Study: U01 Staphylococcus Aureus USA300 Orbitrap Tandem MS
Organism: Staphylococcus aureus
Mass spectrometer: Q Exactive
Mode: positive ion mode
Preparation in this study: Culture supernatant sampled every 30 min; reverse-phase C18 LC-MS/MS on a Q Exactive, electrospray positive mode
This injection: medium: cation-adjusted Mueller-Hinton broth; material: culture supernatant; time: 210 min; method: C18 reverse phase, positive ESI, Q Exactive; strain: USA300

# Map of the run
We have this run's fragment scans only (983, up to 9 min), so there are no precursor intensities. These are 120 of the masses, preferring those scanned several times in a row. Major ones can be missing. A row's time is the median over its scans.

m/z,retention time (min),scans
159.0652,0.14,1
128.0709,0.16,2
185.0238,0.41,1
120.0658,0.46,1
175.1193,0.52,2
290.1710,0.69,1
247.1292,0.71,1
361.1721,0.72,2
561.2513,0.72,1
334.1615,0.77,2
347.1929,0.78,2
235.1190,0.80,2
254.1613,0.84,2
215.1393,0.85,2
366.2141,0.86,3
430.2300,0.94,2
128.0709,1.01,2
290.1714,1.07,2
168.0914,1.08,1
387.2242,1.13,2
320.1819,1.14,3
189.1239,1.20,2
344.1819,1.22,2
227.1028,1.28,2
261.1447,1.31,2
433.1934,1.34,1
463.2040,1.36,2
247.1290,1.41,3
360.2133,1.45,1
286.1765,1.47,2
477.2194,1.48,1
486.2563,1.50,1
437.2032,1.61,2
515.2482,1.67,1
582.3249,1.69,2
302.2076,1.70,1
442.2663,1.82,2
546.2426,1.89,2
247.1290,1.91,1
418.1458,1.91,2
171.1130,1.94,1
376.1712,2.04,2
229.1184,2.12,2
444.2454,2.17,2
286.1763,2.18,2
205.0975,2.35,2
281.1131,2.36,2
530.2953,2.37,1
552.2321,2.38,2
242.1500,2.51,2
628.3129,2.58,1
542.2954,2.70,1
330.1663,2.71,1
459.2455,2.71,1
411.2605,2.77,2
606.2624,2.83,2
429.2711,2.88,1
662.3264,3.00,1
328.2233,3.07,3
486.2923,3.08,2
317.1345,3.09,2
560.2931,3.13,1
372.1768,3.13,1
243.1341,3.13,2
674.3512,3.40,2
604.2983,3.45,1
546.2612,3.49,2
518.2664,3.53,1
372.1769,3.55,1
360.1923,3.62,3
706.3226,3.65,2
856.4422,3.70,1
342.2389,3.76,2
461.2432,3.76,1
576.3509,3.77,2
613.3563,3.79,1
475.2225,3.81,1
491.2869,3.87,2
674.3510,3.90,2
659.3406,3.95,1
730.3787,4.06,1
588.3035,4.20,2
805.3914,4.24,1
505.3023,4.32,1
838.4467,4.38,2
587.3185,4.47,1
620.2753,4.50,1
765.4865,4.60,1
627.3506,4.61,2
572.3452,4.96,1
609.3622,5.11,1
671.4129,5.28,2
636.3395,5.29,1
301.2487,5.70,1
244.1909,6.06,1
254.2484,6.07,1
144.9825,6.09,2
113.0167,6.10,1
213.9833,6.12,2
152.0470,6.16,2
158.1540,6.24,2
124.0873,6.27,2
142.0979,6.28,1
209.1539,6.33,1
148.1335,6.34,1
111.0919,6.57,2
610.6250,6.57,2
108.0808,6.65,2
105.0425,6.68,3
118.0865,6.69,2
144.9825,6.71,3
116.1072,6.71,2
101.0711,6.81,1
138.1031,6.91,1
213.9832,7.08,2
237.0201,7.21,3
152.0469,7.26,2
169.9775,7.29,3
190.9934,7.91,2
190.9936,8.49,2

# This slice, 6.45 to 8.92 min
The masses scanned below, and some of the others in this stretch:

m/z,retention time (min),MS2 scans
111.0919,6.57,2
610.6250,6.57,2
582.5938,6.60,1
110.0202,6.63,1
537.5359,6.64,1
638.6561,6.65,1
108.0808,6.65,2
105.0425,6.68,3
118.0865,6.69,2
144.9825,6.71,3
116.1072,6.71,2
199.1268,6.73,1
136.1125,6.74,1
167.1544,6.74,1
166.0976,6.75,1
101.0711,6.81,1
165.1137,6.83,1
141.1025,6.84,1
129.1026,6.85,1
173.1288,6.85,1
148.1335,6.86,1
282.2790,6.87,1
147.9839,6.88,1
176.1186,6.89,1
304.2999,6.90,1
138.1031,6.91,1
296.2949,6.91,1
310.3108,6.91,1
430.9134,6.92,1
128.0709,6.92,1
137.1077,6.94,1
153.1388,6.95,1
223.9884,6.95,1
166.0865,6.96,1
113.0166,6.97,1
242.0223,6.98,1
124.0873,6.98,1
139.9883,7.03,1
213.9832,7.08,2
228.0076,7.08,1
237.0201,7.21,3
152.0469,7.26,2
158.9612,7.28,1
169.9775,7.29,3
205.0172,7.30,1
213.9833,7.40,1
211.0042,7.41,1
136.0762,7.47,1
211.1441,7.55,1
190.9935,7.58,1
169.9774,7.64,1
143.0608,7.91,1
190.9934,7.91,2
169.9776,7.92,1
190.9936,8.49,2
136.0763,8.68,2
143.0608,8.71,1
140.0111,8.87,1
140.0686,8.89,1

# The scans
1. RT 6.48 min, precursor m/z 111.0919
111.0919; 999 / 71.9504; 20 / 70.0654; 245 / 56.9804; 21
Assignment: The ion is C6H11N2+.
Fragment ions: 111.0919 C6H11N2+ (precursor); 70.0654 C4H8N+

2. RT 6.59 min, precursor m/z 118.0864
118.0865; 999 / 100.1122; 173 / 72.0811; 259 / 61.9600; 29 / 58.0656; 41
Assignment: The ion is C5H12NO2+.
Fragment ions: 118.0865 C5H12NO2+ (precursor); 72.0811 C4H10N+; 58.0656 C3H8N+

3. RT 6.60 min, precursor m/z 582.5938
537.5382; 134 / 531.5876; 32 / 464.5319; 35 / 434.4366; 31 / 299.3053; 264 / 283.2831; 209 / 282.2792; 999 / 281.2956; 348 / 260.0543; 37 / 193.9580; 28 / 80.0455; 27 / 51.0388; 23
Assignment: Tentatively N-[2-(hexadecanoylamino)ethyl]octadecanamide, CCCCCCCCCCCCCCCCCC(=O)NCCNC(=O)CCCCCCCCCCCCCCC or a related isomer (C36H72N2O2, [M+NH4]+).
Fragment ions: 537.5382 C34H69N2O2+; 299.3053 C18H39N2O+; 282.2792 C18H36NO+; 281.2956 C18H37N2+

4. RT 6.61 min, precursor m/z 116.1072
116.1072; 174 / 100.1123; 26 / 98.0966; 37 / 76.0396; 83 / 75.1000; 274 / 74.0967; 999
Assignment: The ion is C6H14NO+.
Fragment ions: 116.1072 C6H14NO+ (precursor); 74.0967 C4H12N+

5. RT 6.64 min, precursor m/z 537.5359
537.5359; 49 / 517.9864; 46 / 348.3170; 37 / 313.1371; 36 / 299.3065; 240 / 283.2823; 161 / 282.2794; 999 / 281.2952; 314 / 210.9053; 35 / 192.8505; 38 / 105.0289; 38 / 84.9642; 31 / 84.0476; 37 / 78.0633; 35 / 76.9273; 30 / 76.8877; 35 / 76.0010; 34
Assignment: Best ion formula, uncertain: C34H69N2O2+. The call may need more than this one scan.
Fragment ions: 537.5359 C34H69N2O2+ (precursor); 299.3065 C18H39N2O+; 282.2794 C18H36NO+; 281.2952 C18H37N2+
Candidates for C34H68N2O2 [M+H]+, with the chance of each: 0.48 N-[2-(hexadecanoylamino)ethyl]hexadecanamide, CCCCCCCCCCCCCCCC(=O)NCCNC(=O)CCCCCCCCCCCCCCC; 0.52 not listed

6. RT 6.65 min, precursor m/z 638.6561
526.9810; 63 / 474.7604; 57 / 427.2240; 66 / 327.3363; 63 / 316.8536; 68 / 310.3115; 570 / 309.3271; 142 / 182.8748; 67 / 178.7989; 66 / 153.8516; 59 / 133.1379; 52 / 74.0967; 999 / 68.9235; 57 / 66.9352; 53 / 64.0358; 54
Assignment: Formula candidates: C40H84N3O2+ 0.20. Small ions: 74.0967 C4H12N+.

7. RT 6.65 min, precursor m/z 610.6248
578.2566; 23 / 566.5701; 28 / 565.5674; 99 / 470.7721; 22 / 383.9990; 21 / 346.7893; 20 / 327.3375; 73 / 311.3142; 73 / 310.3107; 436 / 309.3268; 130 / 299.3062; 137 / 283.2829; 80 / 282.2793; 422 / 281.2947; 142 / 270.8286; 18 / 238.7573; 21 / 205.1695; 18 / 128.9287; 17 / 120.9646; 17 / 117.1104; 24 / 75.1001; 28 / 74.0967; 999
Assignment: Formula candidates: C38H80N3O2+ 0.46. Small ions: 74.0967 C4H12N+.

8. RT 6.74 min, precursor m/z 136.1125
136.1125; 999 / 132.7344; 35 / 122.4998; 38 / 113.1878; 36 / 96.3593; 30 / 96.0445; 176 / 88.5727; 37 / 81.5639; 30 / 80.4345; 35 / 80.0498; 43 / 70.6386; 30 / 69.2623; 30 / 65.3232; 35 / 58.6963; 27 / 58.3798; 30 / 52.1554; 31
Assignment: Best ion formula, uncertain: C9H14N+. A better scan would help confirm this.

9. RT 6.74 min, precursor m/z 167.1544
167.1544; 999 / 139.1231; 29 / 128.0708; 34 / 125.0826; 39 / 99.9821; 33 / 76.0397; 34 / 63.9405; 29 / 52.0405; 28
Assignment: Best ion formula, uncertain: C10H19N2+.

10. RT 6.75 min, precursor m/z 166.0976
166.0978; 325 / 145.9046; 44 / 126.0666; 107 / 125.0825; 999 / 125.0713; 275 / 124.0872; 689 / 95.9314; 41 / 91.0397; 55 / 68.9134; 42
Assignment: C8H12N3O+; most likely C8H11N3O as [M+H]+. No structure assigned. A better scan would help confirm this.
Fragment ions: 166.0978 C8H12N3O+ (precursor); 126.0666 C5H8N3O+; 125.0713 C6H9N2O+; 124.0872 C6H10N3+
Candidates for C8H11N3O [M+H]+, with the chance of each: 0.08 N-(2,5-dimethylpyrimidin-4-yl)acetamide, CC(=O)Nc1nc(C)ncc1C (in silico); 0.04 CC(=O)Nc1cnc(C)nc1C (in silico); 0.03 CC(=O)Nc1nc(C)cnc1C (in silico); 0.85 not listed

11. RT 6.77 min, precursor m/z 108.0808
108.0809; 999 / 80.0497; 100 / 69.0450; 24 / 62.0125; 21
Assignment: C7H10N+; most likely C7H9N as [M+H]+. No structure assigned.
Fragment ions: 108.0809 C7H10N+ (precursor); 80.0497 C5H6N+
Candidates, with the chance of each: 0.28 3-ethylpyridine, CCc1cccnc1 as [M+H]+; 0.07 1-ethylpyridin-1-ium, CC[n+]1ccccc1 as [M]+; 0.65 not listed

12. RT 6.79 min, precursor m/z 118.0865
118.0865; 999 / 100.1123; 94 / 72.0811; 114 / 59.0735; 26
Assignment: The ion is C5H12NO2+.
Fragment ions: 118.0865 C5H12NO2+ (precursor); 72.0811 C4H10N+

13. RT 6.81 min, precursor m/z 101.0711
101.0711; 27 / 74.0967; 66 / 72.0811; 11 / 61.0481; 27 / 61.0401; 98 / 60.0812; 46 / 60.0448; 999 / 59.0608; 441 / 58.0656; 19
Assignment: Best ion formula, uncertain: C4H9N2O+.
Fragment ions: 101.0711 C4H9N2O+ (precursor); 60.0448 C2H6NO+; 59.0608 C2H7N2+

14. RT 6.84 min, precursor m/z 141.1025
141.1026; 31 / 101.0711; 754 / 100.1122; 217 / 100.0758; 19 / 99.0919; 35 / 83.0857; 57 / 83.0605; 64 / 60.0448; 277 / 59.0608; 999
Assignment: C7H13N2O+; most likely C7H12N2O as [M+H]+. No structure assigned.
Fragment ions: 141.1026 C7H13N2O+ (precursor); 101.0711 C4H9N2O+; 83.0857 C6H11+; 83.0605 C4H7N2+; 60.0448 C2H6NO+; 59.0608 C2H7N2+

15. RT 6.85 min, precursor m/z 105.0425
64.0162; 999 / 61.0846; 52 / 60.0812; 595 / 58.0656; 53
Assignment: Best ion formula, uncertain: C4H6N2Na+. A better scan would help confirm this.
Fragment ions: 64.0162 C2H3NNa+

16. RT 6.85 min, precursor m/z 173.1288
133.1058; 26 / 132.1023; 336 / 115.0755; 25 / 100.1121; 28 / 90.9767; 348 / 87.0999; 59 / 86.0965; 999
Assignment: The ion is C8H17N2O2+. Likely class: Carboxylic acids and derivatives.
Fragment ions: 132.1023 C6H14NO2+; 86.0965 C5H12N+

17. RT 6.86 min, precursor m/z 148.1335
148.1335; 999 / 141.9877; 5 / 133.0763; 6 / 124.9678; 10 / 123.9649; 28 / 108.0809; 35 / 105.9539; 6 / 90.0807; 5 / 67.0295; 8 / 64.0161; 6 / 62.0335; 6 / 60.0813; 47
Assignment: Small ions: 60.0813 C3H10N+.

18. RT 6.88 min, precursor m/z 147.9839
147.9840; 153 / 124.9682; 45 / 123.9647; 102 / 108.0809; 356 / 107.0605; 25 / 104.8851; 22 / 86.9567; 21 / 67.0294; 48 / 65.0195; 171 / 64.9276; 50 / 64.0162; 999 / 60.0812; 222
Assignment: No confident match or formula.

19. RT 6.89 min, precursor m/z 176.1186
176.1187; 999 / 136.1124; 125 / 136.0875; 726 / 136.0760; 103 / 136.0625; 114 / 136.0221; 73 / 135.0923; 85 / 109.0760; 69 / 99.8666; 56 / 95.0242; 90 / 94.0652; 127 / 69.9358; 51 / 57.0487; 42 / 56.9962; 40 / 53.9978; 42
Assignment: Formula candidates: C10H14N3+ 0.53. The first would be C10H13N3 as [M+H]+. Under C10H14N3+: assigned product ions: 136.1124 C9H14N+, 136.0875 C7H10N3+, 135.0923 C8H11N2+, 109.0760 C6H9N2+, 94.0652 C6H8N+.

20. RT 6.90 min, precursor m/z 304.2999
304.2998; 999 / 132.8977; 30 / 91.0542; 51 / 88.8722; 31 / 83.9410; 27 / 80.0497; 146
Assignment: The ion is C21H38N+. Likely class: Pyridines and derivatives.
Fragment ions: 304.2998 C21H38N+ (precursor); 91.0542 C7H7+; 80.0497 C5H6N+

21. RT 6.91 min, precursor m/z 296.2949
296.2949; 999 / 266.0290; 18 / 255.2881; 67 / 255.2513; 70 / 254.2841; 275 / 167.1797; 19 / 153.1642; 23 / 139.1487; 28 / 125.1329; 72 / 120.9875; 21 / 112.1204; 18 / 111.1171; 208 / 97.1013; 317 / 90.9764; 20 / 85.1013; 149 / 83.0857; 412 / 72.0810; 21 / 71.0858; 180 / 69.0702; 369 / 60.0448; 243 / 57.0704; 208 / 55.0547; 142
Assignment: The ion is C19H38NO+.
Fragment ions: 296.2949 C19H38NO+ (precursor); 254.2841 C17H36N+; 167.1797 C12H23+; 153.1642 C11H21+; 139.1487 C10H19+; 125.1329 C9H17+; 111.1171 C8H15+; 97.1013 C7H13+; 85.1013 C6H13+; 83.0857 C6H11+; 72.0810 C4H10N+; 71.0858 C5H11+; 69.0702 C5H9+; 60.0448 C2H6NO+; 57.0704 C4H9+; 55.0547 C4H7+

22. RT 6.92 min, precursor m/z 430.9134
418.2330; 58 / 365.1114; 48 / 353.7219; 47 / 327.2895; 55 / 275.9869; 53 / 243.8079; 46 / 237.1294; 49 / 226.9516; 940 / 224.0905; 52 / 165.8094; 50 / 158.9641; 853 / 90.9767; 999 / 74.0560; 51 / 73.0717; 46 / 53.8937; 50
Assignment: Reads as salt cluster ion.

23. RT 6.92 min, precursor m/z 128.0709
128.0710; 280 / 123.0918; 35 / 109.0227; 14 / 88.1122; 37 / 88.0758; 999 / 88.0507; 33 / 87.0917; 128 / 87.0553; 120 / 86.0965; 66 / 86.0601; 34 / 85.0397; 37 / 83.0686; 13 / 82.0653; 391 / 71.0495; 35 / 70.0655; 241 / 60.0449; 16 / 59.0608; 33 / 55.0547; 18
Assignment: The ion is C6H10NO2+.
Fragment ions: 128.0710 C6H10NO2+ (precursor); 82.0653 C5H8N+; 70.0655 C4H8N+

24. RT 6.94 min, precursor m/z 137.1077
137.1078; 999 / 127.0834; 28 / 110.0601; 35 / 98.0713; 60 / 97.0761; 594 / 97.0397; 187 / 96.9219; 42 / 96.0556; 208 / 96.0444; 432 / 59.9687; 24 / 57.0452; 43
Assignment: Small ions: 97.0761 C5H9N2+, 57.0452 C2H5N2+.

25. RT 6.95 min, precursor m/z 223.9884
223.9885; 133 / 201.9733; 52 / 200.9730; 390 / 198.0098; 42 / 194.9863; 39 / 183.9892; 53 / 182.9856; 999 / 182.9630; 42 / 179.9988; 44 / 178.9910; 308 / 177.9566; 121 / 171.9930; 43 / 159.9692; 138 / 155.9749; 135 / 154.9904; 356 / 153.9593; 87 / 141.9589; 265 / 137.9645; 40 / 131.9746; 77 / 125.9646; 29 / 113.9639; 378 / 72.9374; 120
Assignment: Reads as inorganic or metal-containing ion.

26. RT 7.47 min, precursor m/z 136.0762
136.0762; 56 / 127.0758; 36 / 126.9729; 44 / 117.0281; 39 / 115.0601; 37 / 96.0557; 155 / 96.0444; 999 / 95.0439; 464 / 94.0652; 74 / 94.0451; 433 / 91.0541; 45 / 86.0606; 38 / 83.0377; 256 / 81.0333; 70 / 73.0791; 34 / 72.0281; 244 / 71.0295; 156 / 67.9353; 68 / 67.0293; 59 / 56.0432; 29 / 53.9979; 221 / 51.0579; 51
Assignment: The ion is C8H10NO+.
Fragment ions: 136.0762 C8H10NO+ (precursor); 96.0444 C5H6NO+; 94.0652 C6H8N+; 91.0541 C7H7+; 81.0333 C5H5O+; 53.9979 C2NO+

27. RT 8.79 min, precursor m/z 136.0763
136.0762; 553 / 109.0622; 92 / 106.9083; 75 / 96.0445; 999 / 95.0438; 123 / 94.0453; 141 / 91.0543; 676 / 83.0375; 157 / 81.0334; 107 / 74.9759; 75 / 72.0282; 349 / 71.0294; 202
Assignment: The ion is C8H10NO+.
Fragment ions: 136.0762 C8H10NO+ (precursor); 96.0445 C5H6NO+; 91.0543 C7H7+; 81.0334 C5H5O+

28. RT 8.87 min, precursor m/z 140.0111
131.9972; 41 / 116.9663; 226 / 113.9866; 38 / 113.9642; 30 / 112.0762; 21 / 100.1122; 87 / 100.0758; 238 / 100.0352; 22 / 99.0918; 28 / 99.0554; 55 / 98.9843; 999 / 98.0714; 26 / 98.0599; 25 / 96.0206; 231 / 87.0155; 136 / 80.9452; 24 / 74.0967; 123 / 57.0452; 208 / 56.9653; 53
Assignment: Losses from the precursor: CO2 to 96.0206.

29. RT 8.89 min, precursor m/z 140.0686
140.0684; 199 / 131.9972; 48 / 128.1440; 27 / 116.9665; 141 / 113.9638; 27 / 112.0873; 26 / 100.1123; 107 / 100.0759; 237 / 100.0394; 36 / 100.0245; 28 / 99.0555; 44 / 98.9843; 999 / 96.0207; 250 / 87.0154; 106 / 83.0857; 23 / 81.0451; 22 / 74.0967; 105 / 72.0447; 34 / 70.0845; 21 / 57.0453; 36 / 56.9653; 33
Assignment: Small ions: 100.0759 C5H10NO+.

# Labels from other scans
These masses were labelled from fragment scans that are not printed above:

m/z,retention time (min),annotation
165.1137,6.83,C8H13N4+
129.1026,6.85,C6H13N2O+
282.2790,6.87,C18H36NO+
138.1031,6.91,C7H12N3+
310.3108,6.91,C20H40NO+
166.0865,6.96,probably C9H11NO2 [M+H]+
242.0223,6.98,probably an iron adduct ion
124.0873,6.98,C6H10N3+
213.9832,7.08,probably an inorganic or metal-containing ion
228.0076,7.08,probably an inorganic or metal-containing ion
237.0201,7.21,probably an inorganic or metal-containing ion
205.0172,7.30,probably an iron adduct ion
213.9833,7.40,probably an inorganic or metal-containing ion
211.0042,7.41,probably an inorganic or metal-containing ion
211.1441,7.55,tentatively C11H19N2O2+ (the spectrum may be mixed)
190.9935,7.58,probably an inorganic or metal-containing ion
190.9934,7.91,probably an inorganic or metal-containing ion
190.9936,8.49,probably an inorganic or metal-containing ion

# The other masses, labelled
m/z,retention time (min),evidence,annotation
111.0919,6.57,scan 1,C6H11N2+
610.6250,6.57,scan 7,not assigned
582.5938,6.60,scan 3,"tentatively N-[2-(hexadecanoylamino)ethyl]octadecanamide or an isomer, C36H72N2O2 [M+NH4]+, usually a lab contaminant"
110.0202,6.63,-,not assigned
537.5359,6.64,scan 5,tentatively C34H69N2O2+
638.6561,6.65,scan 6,not assigned
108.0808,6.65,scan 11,probably C7H9N [M+H]+
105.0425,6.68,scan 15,tentatively C4H6N2Na+
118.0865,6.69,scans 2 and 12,C5H12NO2+
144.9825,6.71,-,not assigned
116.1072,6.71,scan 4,C6H14NO+
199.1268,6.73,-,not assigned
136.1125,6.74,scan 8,tentatively C9H14N+
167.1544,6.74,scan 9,tentatively C10H19N2+
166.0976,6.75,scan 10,probably C8H11N3O [M+H]+
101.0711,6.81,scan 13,tentatively C4H9N2O+
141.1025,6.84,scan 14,probably C7H12N2O [M+H]+
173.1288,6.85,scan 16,C8H17N2O2+
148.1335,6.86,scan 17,not assigned
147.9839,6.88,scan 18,not assigned
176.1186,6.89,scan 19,not assigned
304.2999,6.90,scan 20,C21H38N+
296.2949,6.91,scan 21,C19H38NO+
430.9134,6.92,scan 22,probably a salt cluster ion
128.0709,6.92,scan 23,C6H10NO2+
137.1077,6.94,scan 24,not assigned
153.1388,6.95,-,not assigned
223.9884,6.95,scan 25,probably an inorganic or metal-containing ion
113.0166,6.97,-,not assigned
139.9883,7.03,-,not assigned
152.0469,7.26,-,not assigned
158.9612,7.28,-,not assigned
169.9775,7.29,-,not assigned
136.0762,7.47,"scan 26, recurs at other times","C8H10NO+ (perhaps background, or a peak's tail)"
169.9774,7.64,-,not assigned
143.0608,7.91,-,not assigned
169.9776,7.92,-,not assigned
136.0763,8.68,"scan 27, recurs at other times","C8H10NO+ (perhaps background, or a peak's tail)"
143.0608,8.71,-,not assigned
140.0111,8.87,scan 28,not assigned
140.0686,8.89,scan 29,not assigned